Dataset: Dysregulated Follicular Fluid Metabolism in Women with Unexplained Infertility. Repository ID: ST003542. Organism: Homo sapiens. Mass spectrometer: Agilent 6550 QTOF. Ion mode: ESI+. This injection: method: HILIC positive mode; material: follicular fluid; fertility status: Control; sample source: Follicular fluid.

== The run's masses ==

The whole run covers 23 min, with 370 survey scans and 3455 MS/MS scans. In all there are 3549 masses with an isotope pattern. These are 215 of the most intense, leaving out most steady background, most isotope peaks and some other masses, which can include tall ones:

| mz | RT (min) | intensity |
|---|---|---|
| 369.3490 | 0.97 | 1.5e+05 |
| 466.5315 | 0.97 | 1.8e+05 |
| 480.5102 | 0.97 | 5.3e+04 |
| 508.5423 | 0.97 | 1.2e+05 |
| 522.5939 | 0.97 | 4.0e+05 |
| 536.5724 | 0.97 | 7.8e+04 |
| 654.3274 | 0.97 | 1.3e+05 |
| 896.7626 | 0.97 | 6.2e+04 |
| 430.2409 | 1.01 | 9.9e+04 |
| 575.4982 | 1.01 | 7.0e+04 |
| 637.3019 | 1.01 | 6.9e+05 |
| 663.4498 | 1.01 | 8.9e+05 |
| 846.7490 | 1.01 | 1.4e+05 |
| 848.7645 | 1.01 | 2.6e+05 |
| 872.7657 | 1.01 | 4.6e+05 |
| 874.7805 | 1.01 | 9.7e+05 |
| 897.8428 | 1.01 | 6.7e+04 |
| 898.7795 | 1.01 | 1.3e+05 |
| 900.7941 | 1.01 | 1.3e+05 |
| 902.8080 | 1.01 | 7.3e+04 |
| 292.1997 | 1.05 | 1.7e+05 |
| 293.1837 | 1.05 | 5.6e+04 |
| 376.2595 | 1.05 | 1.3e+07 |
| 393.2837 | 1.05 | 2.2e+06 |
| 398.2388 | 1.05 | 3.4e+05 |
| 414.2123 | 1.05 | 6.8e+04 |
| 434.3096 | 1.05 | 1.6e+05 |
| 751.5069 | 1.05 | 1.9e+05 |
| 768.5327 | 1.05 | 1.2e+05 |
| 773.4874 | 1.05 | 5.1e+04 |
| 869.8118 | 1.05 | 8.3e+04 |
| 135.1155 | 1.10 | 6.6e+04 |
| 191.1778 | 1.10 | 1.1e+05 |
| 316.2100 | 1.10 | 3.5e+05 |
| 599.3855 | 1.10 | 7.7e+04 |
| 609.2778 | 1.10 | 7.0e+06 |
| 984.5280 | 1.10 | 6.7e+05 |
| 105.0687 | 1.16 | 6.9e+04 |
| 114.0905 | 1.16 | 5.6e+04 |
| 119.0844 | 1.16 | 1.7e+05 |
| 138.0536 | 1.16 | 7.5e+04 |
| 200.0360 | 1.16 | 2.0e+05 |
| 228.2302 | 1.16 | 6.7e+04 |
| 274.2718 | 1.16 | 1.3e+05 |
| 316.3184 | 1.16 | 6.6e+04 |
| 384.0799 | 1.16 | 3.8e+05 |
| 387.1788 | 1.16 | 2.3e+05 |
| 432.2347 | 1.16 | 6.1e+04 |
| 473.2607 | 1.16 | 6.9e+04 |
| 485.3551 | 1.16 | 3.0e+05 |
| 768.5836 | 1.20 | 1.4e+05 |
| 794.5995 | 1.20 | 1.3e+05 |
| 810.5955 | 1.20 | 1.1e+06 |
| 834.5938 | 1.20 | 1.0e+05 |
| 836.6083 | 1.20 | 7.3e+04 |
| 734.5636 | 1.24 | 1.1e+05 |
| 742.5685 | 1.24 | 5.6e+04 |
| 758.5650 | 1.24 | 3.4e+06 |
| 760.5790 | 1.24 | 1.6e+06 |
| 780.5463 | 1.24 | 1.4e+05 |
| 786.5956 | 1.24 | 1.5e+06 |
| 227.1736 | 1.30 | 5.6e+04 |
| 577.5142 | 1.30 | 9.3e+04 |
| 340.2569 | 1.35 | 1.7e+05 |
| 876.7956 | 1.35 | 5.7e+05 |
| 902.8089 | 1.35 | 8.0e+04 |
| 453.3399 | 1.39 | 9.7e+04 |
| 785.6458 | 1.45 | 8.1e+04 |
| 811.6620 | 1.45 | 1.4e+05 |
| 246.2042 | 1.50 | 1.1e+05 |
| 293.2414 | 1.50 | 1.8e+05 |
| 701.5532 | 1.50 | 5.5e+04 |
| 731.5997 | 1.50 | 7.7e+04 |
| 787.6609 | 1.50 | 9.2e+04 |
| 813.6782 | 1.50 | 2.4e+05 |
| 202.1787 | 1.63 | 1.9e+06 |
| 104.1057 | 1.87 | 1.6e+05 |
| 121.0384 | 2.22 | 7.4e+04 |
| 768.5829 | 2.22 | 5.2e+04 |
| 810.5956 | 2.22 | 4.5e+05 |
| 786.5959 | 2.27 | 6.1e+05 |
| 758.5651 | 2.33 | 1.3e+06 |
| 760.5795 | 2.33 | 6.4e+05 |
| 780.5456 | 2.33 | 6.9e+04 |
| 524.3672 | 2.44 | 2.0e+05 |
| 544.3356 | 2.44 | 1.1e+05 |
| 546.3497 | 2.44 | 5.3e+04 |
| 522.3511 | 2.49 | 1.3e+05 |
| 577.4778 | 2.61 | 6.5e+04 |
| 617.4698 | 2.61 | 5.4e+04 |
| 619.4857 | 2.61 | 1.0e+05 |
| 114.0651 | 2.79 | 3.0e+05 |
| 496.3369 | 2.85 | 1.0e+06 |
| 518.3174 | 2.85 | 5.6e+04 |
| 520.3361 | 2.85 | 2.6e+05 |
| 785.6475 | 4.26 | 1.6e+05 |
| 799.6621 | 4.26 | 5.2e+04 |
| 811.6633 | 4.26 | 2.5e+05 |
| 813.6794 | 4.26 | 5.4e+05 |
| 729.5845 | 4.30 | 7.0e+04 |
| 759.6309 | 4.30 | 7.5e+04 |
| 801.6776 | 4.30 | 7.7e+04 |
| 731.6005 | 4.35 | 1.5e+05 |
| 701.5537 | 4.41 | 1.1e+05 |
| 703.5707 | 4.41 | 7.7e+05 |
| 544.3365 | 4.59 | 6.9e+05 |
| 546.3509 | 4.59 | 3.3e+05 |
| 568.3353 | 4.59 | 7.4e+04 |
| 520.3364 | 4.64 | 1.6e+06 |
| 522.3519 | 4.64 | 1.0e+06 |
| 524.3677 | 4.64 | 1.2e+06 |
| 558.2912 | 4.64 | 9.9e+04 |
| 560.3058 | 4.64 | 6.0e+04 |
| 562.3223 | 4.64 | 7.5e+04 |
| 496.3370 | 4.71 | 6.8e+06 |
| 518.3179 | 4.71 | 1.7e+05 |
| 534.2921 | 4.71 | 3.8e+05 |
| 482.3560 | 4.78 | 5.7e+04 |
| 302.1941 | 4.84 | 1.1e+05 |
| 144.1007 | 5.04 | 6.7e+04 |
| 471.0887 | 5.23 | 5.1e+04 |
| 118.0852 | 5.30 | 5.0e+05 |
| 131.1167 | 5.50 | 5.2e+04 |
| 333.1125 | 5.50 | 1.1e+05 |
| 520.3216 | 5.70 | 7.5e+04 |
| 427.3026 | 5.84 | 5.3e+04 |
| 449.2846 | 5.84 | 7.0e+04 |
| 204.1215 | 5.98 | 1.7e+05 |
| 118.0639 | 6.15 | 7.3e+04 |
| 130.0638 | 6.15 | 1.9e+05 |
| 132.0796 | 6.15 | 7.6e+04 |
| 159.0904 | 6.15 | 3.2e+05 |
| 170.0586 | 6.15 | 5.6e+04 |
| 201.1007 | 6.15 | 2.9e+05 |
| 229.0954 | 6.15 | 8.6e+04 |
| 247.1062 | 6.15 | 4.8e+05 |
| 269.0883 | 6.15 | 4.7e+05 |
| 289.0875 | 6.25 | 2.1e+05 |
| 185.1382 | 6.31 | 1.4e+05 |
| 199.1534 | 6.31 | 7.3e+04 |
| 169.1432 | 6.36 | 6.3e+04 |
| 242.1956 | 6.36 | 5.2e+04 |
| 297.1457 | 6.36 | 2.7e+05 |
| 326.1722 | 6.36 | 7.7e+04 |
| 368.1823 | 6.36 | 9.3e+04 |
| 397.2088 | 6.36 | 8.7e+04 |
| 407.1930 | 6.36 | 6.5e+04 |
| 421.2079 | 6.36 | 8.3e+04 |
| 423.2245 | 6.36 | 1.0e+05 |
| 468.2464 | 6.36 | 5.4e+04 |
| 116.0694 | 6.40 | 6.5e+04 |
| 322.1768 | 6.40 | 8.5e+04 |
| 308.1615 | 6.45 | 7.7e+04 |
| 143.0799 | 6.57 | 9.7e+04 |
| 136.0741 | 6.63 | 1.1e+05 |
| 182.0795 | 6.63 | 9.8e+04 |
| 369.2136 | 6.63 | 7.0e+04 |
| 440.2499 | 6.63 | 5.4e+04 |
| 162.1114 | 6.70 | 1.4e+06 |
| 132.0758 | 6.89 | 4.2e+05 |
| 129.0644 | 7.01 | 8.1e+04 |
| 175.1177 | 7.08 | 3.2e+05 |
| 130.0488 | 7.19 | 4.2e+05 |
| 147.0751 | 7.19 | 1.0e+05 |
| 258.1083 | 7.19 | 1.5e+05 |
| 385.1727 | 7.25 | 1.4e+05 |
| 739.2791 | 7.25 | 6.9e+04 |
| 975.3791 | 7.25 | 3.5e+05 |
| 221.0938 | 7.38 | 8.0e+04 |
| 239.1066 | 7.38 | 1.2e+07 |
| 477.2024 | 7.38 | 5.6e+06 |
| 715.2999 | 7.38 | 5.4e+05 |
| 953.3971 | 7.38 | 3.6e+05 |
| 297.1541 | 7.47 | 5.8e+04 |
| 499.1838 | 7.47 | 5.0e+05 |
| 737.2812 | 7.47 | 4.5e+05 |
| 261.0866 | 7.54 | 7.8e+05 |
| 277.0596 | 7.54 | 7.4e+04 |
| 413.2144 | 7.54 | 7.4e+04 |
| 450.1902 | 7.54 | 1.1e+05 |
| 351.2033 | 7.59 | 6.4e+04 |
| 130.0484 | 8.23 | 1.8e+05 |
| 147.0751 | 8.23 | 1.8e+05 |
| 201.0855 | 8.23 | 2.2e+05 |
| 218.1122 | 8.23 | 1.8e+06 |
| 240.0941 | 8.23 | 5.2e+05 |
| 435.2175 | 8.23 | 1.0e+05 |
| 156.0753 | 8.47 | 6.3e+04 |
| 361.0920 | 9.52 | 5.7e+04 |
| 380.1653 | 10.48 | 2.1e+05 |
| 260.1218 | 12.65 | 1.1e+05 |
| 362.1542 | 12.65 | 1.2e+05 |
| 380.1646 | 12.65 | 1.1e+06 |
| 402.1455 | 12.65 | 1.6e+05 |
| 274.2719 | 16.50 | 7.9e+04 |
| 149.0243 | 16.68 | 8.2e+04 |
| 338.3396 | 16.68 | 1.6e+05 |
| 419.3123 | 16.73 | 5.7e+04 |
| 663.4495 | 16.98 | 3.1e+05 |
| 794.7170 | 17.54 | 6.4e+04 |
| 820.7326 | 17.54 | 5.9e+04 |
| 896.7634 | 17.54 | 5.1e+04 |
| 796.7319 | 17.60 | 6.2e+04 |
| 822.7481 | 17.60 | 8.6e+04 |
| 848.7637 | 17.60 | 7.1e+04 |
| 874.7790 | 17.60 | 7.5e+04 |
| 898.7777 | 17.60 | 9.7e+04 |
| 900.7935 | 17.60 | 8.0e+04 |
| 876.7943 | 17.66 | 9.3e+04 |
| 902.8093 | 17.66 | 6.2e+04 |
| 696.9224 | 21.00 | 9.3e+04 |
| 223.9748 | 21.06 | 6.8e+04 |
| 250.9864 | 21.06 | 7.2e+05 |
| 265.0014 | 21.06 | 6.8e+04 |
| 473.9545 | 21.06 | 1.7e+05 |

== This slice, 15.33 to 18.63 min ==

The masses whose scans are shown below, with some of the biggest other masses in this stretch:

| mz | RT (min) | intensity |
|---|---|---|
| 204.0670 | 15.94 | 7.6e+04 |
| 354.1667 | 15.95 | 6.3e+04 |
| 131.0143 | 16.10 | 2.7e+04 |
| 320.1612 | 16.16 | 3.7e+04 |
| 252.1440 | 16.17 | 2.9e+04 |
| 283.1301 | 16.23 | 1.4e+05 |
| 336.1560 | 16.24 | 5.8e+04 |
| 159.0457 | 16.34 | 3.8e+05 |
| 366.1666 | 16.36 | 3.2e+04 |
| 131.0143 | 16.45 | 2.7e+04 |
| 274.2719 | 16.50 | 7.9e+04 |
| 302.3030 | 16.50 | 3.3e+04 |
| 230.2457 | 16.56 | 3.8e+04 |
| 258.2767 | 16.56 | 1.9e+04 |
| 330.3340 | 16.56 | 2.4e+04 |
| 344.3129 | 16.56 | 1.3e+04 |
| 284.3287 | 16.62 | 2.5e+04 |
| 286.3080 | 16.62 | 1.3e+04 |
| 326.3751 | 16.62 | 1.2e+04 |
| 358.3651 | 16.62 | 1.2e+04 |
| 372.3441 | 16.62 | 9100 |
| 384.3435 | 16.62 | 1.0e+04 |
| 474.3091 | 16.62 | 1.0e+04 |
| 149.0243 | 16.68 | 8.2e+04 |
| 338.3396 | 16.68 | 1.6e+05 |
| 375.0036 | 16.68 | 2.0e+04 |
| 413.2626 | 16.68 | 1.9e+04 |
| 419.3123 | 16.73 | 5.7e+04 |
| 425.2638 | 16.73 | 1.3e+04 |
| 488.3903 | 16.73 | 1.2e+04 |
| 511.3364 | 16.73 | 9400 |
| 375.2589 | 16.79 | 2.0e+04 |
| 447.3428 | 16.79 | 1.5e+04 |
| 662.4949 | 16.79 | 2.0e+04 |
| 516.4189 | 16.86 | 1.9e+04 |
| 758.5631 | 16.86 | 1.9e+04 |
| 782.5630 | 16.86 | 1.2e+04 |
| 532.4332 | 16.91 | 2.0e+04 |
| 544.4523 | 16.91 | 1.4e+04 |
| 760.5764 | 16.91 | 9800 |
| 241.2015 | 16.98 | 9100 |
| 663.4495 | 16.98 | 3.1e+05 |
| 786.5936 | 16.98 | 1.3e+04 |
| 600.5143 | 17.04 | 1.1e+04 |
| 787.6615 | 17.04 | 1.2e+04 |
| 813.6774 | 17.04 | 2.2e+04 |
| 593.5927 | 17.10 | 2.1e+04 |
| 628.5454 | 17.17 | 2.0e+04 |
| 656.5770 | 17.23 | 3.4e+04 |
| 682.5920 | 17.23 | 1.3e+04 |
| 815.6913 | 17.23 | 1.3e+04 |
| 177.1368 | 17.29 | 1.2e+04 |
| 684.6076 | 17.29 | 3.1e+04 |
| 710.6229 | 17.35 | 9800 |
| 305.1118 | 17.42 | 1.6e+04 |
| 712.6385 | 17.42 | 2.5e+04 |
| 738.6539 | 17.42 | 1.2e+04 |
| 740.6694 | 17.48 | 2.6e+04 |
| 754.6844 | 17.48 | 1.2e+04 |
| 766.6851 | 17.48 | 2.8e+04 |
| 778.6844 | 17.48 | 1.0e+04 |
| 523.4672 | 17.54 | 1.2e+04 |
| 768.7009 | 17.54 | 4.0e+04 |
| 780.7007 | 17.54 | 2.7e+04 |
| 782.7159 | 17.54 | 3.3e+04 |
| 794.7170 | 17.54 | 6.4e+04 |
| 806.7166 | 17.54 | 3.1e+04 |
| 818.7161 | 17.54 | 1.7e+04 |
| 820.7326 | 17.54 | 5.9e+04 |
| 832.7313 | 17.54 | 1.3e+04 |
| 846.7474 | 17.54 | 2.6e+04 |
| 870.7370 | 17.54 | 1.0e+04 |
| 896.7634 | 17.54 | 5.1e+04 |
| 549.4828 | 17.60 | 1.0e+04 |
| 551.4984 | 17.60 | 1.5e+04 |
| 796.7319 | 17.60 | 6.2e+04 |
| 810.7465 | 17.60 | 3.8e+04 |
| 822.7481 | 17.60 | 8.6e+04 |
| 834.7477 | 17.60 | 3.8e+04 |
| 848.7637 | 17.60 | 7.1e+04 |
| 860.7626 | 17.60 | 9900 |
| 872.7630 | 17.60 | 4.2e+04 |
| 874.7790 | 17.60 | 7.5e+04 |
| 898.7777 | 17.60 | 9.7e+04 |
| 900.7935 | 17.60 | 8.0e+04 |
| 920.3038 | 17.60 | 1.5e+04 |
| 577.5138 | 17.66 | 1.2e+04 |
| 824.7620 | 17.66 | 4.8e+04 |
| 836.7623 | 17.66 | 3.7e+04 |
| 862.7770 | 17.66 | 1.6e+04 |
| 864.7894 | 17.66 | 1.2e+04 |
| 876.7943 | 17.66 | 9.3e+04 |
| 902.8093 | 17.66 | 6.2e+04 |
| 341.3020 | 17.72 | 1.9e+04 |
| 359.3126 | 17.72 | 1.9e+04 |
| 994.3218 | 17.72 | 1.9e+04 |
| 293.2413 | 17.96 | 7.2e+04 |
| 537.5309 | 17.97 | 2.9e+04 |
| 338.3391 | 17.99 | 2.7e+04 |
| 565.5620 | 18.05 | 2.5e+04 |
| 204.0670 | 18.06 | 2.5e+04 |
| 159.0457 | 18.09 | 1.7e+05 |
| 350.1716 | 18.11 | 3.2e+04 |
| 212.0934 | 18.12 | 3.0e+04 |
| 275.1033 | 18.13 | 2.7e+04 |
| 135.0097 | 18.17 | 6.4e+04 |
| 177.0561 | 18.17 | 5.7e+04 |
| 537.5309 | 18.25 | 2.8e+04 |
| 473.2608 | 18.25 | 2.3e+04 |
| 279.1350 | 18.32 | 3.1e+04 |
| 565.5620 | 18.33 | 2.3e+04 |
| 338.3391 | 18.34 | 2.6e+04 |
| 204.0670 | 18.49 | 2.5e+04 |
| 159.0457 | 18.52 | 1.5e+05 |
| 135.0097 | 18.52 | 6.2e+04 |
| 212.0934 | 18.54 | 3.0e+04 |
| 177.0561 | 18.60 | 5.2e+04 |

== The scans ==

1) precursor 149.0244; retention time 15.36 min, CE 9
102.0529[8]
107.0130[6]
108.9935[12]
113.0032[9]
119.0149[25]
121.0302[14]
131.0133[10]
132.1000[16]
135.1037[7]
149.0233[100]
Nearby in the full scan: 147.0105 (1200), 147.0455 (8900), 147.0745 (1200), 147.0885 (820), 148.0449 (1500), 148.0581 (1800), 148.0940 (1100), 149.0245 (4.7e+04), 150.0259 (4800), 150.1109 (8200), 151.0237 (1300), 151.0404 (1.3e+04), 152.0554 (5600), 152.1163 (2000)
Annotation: Neutral losses: H2O to 131.0133, CO to 121.0302, 2 H2O to 113.0032, C2H2O to 107.0130.

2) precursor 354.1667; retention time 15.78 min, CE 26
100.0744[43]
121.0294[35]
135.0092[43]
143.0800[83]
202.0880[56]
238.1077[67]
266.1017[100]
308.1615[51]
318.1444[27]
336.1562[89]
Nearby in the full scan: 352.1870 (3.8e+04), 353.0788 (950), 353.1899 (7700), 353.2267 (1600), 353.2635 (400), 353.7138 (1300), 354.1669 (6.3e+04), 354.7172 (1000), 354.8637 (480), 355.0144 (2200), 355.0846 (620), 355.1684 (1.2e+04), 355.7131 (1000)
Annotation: Neutral losses: 2 H2O to 318.1444, CH2O2 to 308.1615. Fragments with one fitting formula: 143.0800 C6H11N2O2+, 100.0744 C5H10NO+.

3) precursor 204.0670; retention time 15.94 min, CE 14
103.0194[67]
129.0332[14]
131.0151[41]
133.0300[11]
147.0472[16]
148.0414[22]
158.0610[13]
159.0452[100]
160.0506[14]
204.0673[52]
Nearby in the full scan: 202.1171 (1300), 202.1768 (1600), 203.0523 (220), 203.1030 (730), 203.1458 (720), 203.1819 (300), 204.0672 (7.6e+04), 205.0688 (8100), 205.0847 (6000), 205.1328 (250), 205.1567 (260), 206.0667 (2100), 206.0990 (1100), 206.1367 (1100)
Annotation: Neutral losses: CH3NO to 159.0452, CH2O2 to 158.0610.

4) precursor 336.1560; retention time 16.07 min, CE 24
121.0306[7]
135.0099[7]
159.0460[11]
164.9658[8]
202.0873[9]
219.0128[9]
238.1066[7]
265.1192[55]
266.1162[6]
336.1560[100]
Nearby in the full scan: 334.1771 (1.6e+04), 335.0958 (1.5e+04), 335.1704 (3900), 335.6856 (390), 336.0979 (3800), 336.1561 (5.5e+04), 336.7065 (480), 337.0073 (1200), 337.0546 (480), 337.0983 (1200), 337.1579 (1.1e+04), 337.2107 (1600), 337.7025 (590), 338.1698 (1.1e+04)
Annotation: No annotation.

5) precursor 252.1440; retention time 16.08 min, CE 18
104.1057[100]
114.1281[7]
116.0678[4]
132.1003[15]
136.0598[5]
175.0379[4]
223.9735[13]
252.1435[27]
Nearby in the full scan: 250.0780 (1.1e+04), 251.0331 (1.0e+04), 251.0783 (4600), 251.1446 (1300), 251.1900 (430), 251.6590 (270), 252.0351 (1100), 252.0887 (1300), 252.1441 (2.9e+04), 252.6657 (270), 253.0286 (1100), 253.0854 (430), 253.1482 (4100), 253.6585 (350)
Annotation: Fragments with one fitting formula: 132.1003 C6H14NO2+, 104.1057 C5H14NO+.

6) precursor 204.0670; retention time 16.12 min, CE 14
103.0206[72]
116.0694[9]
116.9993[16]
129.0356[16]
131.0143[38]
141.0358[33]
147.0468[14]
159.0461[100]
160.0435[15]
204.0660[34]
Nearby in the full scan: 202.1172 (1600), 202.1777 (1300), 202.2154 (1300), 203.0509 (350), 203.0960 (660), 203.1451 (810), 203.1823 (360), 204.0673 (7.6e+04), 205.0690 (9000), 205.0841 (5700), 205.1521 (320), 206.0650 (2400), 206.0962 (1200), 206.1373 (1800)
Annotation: Neutral losses: CH3NO to 159.0461, C2H5NO2 to 129.0356. Fragments with one fitting formula: 116.0694 C5H10NO2+.

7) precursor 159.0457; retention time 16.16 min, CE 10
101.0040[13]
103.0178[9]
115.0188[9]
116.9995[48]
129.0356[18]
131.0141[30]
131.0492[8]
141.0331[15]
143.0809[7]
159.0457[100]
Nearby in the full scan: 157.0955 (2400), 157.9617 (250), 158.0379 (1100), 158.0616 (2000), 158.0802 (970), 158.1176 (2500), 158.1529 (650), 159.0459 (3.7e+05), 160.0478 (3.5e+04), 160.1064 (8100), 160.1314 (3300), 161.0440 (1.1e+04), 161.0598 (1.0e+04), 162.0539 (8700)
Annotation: Neutral losses: C2H4 to 131.0141, CH2O to 129.0356, C3H6 to 116.9995.

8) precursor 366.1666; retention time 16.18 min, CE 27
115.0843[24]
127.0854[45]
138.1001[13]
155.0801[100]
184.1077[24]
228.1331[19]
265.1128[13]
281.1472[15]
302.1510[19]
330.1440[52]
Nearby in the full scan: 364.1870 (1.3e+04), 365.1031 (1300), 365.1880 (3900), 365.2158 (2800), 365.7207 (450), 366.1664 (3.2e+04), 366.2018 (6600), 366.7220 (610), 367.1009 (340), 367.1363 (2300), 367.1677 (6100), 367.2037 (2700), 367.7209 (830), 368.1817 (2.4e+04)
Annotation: Neutral losses: 2 H2O to 330.1440, CH2O2 + H2O to 302.1510. Fragments with one fitting formula: 155.0801 C7H11N2O2+, 127.0854 C6H11N2O+.

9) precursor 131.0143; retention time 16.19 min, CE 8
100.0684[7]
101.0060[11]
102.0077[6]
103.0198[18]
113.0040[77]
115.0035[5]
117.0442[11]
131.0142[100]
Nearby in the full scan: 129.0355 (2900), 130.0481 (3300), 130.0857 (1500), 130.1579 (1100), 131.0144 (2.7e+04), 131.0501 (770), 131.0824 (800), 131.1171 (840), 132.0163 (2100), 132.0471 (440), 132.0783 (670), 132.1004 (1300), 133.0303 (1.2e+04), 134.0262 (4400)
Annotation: Neutral losses: H2O to 113.0040, CO to 103.0198.

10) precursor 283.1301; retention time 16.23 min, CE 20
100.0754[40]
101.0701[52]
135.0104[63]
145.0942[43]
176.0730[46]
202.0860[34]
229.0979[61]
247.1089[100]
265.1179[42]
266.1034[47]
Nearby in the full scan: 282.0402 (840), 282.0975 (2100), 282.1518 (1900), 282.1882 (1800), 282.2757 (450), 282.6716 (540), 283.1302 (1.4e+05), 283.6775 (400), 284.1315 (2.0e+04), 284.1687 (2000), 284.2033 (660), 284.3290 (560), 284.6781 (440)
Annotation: Neutral losses: NH3 to 266.1034, H2O to 265.1179, 2 H2O to 247.1089, 3 H2O to 229.0979. Fragments with one fitting formula: 101.0701 C4H9N2O+.

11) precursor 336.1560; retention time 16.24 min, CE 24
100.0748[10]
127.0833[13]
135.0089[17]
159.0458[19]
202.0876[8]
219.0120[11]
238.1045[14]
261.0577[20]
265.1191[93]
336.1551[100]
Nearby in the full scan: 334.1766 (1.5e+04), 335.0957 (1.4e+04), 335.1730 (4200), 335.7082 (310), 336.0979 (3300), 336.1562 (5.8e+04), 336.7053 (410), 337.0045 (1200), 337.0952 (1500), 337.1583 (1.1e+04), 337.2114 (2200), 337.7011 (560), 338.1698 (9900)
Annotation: Formula candidates: C21H22NO3+, score 0.74. If right, neutral C21H21NO3, [M+H]+. Assuming C21H22NO3+: assigned ions: 265.1191 C18H17O2+, 100.0748 C5H10NO+.

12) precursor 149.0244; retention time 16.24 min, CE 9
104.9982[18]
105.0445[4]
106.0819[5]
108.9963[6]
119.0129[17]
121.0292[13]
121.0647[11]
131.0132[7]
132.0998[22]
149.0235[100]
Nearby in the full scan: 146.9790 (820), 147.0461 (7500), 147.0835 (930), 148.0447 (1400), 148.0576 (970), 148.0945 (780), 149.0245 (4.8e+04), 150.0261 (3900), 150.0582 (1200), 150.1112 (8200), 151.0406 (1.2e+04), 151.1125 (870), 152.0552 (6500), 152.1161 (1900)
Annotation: Neutral losses: H2O to 131.0132, CO to 121.0292, CH2O to 119.0129.

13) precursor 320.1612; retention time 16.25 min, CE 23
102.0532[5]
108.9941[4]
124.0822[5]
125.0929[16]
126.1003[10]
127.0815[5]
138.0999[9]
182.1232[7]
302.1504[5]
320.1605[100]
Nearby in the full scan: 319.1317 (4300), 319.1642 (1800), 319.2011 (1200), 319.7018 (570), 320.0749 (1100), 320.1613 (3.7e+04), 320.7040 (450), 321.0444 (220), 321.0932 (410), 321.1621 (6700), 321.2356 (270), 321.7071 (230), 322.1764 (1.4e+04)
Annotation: Ion formula probably C13H26N3O4S+. This spectrum alone may not be enough to confirm it.

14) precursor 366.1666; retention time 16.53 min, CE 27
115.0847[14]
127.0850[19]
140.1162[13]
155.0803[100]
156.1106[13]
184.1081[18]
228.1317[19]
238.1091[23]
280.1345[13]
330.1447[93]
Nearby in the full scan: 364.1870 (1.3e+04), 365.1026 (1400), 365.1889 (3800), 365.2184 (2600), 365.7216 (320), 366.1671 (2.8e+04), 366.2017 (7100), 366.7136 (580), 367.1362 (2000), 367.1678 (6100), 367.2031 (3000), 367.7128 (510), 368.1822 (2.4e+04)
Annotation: Neutral losses: 2 H2O to 330.1447. Fragments with one fitting formula: 140.1162 C7H14N3+, 127.0850 C6H11N2O+.

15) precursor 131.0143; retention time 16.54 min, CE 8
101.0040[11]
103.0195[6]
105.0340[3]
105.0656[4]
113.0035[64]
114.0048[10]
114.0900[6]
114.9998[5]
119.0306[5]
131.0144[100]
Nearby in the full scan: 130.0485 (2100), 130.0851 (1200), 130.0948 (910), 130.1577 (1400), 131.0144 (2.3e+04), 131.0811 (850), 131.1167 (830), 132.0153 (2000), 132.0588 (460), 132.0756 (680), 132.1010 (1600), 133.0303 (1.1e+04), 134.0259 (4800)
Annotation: Neutral losses: H2O to 113.0035, CH2O to 101.0040.

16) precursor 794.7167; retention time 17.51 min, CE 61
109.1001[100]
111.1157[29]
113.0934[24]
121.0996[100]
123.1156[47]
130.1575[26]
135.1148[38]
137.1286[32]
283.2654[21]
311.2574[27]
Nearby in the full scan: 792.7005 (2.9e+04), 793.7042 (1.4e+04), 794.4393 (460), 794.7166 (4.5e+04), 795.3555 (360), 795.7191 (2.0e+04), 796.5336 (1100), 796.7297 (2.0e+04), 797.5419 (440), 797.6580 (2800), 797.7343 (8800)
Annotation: Ion formula C49H96NO6+; adduct and structure open. Class: Glycerolipids.
Peak formulas, by exact mass: 109.1001 C8H13+; 111.1157 C8H15+; 121.0996 C9H13+; 123.1156 C9H15+; 135.1148 C10H15+; 311.2574 C22H33N+•

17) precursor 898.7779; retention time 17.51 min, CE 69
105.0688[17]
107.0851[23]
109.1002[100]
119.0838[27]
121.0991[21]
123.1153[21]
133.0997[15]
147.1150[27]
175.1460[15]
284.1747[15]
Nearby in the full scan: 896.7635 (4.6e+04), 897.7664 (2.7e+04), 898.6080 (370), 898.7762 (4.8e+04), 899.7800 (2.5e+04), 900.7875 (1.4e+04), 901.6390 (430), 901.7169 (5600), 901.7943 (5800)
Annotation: Likely formula C57H100O6 ([M+NH4]+, ion C57H104NO6+). Class: Glycerolipids.
Peak formulas, by exact mass: 105.0688 C8H9+; 107.0851 C8H11+; 109.1002 C8H13+; 119.0838 C9H11+; 121.0991 C9H13+; 123.1153 C9H15+; 133.0997 C10H13+; 147.1150 C11H15+; 175.1460 C13H19+; 284.1747 C19H24O2+•

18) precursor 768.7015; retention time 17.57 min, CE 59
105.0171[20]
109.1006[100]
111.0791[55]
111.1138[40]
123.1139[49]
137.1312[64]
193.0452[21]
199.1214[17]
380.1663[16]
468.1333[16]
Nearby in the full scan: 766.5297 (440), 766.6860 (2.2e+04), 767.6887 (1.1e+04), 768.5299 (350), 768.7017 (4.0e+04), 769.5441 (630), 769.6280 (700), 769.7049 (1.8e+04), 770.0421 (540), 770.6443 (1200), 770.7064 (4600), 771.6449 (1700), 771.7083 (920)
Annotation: Ion formula probably C47H94NO6+.
Peak formulas, by exact mass: 105.0171 C3H5O4+; 109.1006 C8H13+; 111.0791 C7H11O+; 137.1312 C10H17+

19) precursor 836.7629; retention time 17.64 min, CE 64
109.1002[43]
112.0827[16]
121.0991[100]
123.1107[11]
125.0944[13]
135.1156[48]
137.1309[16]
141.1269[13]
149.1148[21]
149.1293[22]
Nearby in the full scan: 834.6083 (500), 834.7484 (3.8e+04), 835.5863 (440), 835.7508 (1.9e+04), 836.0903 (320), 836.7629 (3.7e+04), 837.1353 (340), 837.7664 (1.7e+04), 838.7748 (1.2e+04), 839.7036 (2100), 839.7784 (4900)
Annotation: Likely formula C52H98O6 ([M+NH4]+, ion C52H102NO6+). Class: Glycerolipids.
Peak formulas, by exact mass: 109.1002 C8H13+; 121.0991 C9H13+; 125.0944 C8H13O+; 135.1156 C10H15+; 137.1309 C10H17+; 149.1148 C7H17O3+

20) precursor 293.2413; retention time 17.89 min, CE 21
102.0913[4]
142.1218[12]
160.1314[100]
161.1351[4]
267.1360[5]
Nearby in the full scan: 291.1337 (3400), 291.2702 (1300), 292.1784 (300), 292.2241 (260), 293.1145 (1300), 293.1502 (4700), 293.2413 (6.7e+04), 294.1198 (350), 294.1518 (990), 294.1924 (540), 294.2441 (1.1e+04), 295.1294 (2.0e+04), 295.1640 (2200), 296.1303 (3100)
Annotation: Tentatively Edetol, CC(O)CN(CCN(CC(C)O)CC(C)O)CC(C)O (C14H32N2O4, [M+H]+). This spectrum alone may not be enough to confirm it.
Peak formulas, by exact mass: 142.1218 C8H16NO+; 160.1314 C8H18NO2+ (loss of C6H15NO2)
Structure candidates for C14H32N2O4 [M+H]+, most likely first: Edetol, CC(O)CN(CCN(CC(C)O)CC(C)O)CC(C)O (0.65); none of these (0.35)

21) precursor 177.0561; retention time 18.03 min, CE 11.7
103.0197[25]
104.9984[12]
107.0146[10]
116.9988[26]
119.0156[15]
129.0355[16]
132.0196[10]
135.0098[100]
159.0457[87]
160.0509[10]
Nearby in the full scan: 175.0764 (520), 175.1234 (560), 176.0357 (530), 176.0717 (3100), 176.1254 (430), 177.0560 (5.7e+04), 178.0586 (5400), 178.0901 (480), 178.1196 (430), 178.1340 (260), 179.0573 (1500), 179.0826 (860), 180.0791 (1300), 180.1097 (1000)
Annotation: Probably not a sample metabolite as such: aluminium adduct ion, AlC5H12NO4+.

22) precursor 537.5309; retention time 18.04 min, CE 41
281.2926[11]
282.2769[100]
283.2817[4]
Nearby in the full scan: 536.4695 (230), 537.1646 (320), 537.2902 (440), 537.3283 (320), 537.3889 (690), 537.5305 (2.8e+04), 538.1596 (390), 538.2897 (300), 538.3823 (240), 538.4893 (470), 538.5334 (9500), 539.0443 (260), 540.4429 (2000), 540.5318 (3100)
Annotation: Tentatively N-[2-(hexadecanoylamino)ethyl]hexadecanamide, CCCCCCCCCCCCCCCC(=O)NCCNC(=O)CCCCCCCCCCCCCCC or a related isomer (C34H68N2O2, [M+H]+). Class: Fatty Acyls.
Peak formulas, by exact mass: 281.2926 C18H37N2+; 282.2769 C18H36NO+

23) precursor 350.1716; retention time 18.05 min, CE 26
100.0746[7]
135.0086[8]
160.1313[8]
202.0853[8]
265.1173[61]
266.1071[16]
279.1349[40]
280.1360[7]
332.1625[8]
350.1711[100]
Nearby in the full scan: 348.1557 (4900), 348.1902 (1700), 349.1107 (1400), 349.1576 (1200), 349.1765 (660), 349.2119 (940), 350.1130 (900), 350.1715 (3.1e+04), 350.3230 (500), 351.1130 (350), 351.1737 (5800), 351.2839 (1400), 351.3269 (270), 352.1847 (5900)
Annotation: Probably not a sample metabolite as such: iron adduct ion, FeC15H34O5+.

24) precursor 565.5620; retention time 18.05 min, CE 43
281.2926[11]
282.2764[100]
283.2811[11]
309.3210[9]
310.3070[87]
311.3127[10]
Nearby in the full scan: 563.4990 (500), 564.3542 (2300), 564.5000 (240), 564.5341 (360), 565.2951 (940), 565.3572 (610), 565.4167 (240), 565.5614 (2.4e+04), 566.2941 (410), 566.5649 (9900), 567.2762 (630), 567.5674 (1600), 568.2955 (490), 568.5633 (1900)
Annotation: Likely N-[2-(hexadecanoylamino)ethyl]octadecanamide, CCCCCCCCCCCCCCCCCC(=O)NCCNC(=O)CCCCCCCCCCCCCCC or a close isomer (C36H72N2O2, [M+H]+). Class: Fatty Acyls.
Peak formulas, by exact mass: 281.2926 C18H37N2+; 282.2764 C18H36NO+; 310.3070 C20H40NO+

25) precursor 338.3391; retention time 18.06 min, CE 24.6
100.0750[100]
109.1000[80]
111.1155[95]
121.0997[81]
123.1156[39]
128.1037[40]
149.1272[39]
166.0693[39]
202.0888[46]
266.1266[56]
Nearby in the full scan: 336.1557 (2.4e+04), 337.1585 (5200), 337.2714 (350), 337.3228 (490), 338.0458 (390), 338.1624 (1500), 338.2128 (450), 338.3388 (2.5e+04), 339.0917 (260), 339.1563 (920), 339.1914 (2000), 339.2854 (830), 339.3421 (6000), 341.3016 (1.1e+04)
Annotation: Ion formula probably C22H44NO+.

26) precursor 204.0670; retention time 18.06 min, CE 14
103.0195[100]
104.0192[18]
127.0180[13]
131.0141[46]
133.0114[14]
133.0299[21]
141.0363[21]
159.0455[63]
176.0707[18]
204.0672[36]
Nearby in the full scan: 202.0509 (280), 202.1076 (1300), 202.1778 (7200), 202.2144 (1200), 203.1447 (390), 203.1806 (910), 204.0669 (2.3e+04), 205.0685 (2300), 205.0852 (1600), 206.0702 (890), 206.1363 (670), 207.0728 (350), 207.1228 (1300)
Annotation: Neutral losses: CO to 176.0707, CH3NO to 159.0455.

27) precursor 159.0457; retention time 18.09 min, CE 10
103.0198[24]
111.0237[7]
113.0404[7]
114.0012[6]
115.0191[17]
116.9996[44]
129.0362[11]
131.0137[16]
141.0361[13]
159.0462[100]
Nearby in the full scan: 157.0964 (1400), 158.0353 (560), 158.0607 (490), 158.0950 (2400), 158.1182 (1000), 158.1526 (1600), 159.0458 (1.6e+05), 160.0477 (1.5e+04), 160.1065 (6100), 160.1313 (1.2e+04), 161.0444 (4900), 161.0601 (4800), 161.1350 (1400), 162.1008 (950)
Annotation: Neutral losses: C2H4 to 131.0137, C3H6 to 116.9996, CH2O2 to 113.0404.

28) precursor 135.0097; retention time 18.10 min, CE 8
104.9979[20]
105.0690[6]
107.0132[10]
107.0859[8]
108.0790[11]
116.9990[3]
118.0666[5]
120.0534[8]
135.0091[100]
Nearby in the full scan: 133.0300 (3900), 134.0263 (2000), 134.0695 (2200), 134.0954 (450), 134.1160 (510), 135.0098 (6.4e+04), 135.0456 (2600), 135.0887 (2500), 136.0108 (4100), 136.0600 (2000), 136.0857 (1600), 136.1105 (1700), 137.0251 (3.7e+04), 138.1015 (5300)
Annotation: Neutral losses: H2O to 116.9990, CH2O to 104.9979.

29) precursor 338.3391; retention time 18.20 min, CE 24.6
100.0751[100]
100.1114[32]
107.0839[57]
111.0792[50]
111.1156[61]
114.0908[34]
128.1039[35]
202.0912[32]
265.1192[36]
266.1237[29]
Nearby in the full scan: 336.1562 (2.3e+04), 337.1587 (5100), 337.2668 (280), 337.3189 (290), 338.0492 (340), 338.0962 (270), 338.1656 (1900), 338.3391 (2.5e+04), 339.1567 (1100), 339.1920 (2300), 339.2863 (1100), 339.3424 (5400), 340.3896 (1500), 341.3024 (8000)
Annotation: Ion formula probably C22H44NO+.

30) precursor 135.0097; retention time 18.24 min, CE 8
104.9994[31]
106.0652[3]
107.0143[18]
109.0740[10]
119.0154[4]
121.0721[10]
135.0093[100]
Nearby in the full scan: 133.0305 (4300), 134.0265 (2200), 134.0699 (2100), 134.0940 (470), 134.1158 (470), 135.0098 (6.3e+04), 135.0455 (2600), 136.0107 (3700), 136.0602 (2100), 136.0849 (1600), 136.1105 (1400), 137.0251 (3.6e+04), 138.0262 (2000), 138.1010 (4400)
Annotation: Neutral losses: CO to 107.0143, CH2O to 104.9994.

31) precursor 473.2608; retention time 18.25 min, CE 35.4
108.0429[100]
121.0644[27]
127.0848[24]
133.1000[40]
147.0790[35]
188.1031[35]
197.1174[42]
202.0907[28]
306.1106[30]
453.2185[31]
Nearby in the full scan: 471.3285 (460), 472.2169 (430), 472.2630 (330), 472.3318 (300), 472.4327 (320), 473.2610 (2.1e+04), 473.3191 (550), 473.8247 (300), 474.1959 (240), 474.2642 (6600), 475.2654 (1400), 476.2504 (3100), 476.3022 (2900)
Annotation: Fragments with one fitting formula: 133.1000 C10H13+, 127.0848 C6H11N2O+, 108.0429 C6H6NO+.

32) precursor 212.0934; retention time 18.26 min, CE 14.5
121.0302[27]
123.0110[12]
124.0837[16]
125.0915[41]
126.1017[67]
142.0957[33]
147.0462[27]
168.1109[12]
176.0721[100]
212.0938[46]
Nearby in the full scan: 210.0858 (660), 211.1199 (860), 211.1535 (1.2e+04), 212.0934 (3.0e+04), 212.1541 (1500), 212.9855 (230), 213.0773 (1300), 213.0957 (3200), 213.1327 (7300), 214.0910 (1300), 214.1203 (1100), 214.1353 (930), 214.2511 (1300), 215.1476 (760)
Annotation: Neutral losses: 2 H2O to 176.0721, C3H9NO2 to 121.0302.

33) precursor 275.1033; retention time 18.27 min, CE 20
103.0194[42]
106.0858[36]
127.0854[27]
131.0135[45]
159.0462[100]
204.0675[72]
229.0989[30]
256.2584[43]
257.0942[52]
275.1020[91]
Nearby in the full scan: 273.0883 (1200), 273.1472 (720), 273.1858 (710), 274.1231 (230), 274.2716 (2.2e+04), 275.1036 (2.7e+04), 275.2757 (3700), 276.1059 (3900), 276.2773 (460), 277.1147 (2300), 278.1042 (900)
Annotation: Fragments with one fitting formula: 127.0854 C6H11N2O+.

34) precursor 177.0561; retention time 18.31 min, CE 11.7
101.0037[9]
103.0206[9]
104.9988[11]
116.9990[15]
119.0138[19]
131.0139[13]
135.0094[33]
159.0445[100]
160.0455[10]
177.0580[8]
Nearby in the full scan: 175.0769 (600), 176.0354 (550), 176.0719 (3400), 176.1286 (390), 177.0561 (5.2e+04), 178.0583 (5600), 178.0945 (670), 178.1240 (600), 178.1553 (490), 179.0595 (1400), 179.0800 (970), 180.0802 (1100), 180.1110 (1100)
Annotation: Probably not a sample metabolite as such: aluminium adduct ion, AlC5H12NO4+.

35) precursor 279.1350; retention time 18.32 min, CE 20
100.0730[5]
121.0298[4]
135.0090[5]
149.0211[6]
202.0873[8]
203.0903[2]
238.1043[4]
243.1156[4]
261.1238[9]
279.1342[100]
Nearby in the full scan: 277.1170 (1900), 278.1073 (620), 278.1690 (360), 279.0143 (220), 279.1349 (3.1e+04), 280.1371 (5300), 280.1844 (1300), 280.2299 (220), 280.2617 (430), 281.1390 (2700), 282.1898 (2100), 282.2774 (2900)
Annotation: Neutral losses: H2O to 261.1238.

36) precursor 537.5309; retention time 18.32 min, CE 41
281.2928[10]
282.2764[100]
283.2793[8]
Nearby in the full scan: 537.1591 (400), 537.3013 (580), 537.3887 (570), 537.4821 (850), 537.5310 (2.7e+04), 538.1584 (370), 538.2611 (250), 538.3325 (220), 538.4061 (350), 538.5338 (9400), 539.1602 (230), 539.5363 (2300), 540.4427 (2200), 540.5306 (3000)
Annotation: Tentatively N-[2-(hexadecanoylamino)ethyl]hexadecanamide, CCCCCCCCCCCCCCCC(=O)NCCNC(=O)CCCCCCCCCCCCCCC or a related isomer (C34H68N2O2, [M+H]+). Class: Fatty Acyls.
Peak formulas, by exact mass: 281.2928 C18H37N2+; 282.2764 C18H36NO+

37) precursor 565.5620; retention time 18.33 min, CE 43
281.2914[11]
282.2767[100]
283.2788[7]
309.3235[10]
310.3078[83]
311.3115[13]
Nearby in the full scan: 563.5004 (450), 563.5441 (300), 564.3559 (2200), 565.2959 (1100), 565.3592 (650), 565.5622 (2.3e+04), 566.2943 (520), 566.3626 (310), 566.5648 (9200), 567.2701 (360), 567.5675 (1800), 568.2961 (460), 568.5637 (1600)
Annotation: Likely N-[2-(hexadecanoylamino)ethyl]octadecanamide, CCCCCCCCCCCCCCCCCC(=O)NCCNC(=O)CCCCCCCCCCCCCCC or a close isomer (C36H72N2O2, [M+H]+).
Peak formulas, by exact mass: 281.2914 C18H37N2+; 282.2767 C18H36NO+; 309.3235 C20H41N2+; 310.3078 C20H40NO+

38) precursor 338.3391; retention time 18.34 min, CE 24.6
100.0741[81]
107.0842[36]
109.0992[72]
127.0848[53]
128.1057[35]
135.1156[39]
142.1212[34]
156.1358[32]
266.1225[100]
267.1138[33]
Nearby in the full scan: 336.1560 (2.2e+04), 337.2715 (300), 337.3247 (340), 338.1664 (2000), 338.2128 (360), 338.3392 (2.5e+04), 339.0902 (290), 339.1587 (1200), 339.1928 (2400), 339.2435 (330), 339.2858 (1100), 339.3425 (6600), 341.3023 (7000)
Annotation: Ion formula probably C22H44NO+. This scan alone may not settle the call.

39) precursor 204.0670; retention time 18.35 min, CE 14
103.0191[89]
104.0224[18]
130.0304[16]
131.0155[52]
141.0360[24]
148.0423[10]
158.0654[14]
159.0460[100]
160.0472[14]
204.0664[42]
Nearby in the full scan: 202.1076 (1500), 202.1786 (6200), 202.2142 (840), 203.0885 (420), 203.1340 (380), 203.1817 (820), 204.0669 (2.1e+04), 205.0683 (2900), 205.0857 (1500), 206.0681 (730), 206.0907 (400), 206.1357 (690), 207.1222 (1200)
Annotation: Neutral losses: CH3NO to 159.0460.

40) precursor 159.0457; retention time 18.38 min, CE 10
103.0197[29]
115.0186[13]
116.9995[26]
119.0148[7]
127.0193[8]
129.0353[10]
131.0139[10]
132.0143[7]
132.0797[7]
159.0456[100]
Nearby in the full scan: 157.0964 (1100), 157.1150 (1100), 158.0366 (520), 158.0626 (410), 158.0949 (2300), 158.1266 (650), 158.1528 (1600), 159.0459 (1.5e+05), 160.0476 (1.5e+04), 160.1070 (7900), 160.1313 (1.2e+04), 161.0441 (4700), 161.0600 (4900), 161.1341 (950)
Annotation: Neutral losses: C2H4 to 131.0139, CH2O to 129.0353, CH4O to 127.0193, C3H6 to 116.9995.

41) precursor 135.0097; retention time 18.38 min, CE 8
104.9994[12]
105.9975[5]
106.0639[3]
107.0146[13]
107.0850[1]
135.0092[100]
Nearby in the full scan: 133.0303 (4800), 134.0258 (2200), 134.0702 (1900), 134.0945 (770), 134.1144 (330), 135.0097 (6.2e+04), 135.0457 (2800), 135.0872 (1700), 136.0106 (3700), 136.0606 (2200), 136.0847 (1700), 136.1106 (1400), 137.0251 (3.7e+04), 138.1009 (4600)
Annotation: Neutral losses: CO to 107.0146, CH2O to 104.9994.

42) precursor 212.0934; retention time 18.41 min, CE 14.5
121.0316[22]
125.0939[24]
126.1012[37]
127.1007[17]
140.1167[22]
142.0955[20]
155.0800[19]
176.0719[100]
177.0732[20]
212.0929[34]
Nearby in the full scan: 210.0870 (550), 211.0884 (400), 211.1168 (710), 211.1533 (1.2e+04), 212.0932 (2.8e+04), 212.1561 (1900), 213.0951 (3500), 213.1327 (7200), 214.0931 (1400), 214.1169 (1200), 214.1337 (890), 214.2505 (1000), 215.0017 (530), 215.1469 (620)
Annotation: Neutral losses: 2 H2O to 176.0719. Fragments with one fitting formula: 126.1012 C6H12N3+.

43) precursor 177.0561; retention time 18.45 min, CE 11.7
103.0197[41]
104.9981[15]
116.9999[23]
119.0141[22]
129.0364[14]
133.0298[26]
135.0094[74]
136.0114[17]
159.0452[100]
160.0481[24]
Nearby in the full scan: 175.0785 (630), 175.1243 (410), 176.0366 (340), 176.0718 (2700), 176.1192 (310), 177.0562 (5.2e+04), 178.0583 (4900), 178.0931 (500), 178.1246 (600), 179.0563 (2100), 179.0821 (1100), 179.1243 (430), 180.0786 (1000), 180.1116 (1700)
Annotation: Probably not a sample metabolite as such: aluminium adduct ion, AlC5H12NO4+.

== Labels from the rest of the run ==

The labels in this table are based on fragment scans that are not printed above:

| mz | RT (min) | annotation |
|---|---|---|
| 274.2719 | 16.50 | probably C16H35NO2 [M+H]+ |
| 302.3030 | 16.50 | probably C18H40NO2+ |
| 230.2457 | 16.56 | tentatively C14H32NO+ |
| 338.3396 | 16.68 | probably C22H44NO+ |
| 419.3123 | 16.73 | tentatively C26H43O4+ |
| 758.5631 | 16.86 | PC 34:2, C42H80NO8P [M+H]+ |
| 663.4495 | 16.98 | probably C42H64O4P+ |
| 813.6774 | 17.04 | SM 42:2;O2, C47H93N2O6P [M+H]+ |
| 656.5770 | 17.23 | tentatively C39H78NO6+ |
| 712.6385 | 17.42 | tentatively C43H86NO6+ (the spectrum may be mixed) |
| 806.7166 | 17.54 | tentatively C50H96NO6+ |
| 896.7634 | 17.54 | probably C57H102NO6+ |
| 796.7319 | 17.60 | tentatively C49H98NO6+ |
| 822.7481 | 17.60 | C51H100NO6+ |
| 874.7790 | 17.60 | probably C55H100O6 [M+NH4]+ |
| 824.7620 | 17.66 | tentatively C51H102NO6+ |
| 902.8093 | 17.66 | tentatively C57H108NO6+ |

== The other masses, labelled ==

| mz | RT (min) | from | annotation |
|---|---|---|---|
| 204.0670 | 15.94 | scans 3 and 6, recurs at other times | not assigned (perhaps background, or a peak's tail) |
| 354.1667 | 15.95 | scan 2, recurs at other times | not assigned (perhaps background, or a peak's tail) |
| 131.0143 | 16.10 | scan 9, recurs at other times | not assigned (perhaps background, or a peak's tail) |
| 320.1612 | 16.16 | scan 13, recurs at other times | tentatively C13H26N3O4S+ (perhaps background, or a peak's tail) |
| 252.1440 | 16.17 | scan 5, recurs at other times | not assigned (perhaps background, or a peak's tail) |
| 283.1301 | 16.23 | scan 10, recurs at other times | not assigned (perhaps background, or a peak's tail) |
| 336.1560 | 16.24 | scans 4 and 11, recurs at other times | not assigned (perhaps background, or a peak's tail) |
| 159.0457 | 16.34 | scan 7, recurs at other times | not assigned (perhaps background, or a peak's tail) |
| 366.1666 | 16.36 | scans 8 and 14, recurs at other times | not assigned (perhaps background, or a peak's tail) |
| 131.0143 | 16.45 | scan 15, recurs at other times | not assigned (perhaps background, or a peak's tail) |
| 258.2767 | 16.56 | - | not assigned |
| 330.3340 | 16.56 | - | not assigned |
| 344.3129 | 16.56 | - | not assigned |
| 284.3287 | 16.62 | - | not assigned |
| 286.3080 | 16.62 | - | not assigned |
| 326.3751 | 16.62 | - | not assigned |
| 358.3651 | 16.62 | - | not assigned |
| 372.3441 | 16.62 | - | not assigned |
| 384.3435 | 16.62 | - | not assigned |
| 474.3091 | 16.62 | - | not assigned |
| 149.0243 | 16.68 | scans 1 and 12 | not assigned |
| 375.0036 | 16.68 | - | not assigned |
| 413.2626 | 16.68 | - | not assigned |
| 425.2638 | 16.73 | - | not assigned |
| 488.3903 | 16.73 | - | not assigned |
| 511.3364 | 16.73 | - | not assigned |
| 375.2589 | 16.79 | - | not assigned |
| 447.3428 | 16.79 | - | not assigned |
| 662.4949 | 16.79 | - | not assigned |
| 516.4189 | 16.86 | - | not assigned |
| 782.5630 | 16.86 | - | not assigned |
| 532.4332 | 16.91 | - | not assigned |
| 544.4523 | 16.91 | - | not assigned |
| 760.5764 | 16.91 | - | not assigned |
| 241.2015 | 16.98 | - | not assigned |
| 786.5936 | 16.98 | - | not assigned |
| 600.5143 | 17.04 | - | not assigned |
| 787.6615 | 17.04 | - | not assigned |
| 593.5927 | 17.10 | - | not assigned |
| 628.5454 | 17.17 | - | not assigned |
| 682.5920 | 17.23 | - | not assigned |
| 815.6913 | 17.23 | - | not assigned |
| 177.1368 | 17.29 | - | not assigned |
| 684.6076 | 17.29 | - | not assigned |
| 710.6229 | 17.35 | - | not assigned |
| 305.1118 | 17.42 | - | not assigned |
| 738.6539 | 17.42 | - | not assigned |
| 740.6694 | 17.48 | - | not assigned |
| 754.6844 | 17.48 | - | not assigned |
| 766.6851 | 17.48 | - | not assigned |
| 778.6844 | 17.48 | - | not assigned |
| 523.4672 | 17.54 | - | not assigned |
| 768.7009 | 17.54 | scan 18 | tentatively C47H94NO6+ |
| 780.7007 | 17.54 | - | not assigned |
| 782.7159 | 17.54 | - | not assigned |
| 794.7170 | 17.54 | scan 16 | C49H96NO6+ |
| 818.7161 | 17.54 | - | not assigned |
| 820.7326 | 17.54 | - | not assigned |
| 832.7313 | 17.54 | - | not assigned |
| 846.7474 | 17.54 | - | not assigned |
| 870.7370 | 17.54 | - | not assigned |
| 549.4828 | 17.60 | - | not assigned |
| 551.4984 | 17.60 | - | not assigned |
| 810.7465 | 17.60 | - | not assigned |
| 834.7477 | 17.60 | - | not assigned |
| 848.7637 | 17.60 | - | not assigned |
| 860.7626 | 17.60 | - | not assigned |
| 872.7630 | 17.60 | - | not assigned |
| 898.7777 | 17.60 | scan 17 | probably C57H100O6 [M+NH4]+ |
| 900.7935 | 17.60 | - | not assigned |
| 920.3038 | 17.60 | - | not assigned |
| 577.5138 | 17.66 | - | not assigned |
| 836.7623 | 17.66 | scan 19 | probably C52H98O6 [M+NH4]+ |
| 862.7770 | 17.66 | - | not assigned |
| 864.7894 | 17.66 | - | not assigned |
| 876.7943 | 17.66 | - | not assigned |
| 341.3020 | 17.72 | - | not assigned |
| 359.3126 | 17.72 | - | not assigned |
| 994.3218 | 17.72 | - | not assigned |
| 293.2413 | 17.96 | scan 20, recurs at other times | tentatively Edetol, C14H32N2O4 [M+H]+, usually a lab contaminant (perhaps background, or a peak's tail) |
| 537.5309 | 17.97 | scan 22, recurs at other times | tentatively N-[2-(hexadecanoylamino)ethyl]hexadecanamide or an isomer, C34H68N2O2 [M+H]+, usually a lab contaminant (perhaps background, or a peak's tail) |
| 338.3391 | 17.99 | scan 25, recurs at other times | tentatively C22H44NO+ (perhaps background, or a peak's tail) |
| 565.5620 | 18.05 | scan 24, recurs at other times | likely N-[2-(hexadecanoylamino)ethyl]octadecanamide or an isomer, C36H72N2O2 [M+H]+, usually a lab contaminant (perhaps background, or a peak's tail) |
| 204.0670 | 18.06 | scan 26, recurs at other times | not assigned (perhaps background, or a peak's tail) |
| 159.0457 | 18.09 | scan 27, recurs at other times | not assigned (perhaps background, or a peak's tail) |
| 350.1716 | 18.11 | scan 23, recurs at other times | probably an iron adduct ion (perhaps background, or a peak's tail) |
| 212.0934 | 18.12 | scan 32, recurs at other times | not assigned (perhaps background, or a peak's tail) |
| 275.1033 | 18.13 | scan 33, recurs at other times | not assigned (perhaps background, or a peak's tail) |
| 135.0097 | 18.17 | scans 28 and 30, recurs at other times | not assigned (perhaps background, or a peak's tail) |
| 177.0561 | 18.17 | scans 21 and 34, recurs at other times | probably an aluminium adduct ion (perhaps background, or a peak's tail) |
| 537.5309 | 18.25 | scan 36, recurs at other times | tentatively N-[2-(hexadecanoylamino)ethyl]hexadecanamide or an isomer, C34H68N2O2 [M+H]+, usually a lab contaminant (perhaps background, or a peak's tail) |
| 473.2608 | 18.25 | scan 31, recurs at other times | not assigned (perhaps background, or a peak's tail) |
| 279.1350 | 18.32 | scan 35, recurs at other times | not assigned (perhaps background, or a peak's tail) |
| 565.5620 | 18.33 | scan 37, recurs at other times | likely N-[2-(hexadecanoylamino)ethyl]octadecanamide or an isomer, C36H72N2O2 [M+H]+, usually a lab contaminant (perhaps background, or a peak's tail) |
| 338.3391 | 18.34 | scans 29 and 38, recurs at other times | tentatively C22H44NO+ (perhaps background, or a peak's tail) |
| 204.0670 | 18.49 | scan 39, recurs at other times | not assigned (perhaps background, or a peak's tail) |
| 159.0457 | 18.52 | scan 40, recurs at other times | not assigned (perhaps background, or a peak's tail) |
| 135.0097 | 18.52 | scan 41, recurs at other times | not assigned (perhaps background, or a peak's tail) |
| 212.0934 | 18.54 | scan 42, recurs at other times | not assigned (perhaps background, or a peak's tail) |
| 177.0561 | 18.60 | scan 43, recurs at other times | probably an aluminium adduct ion (perhaps background, or a peak's tail) |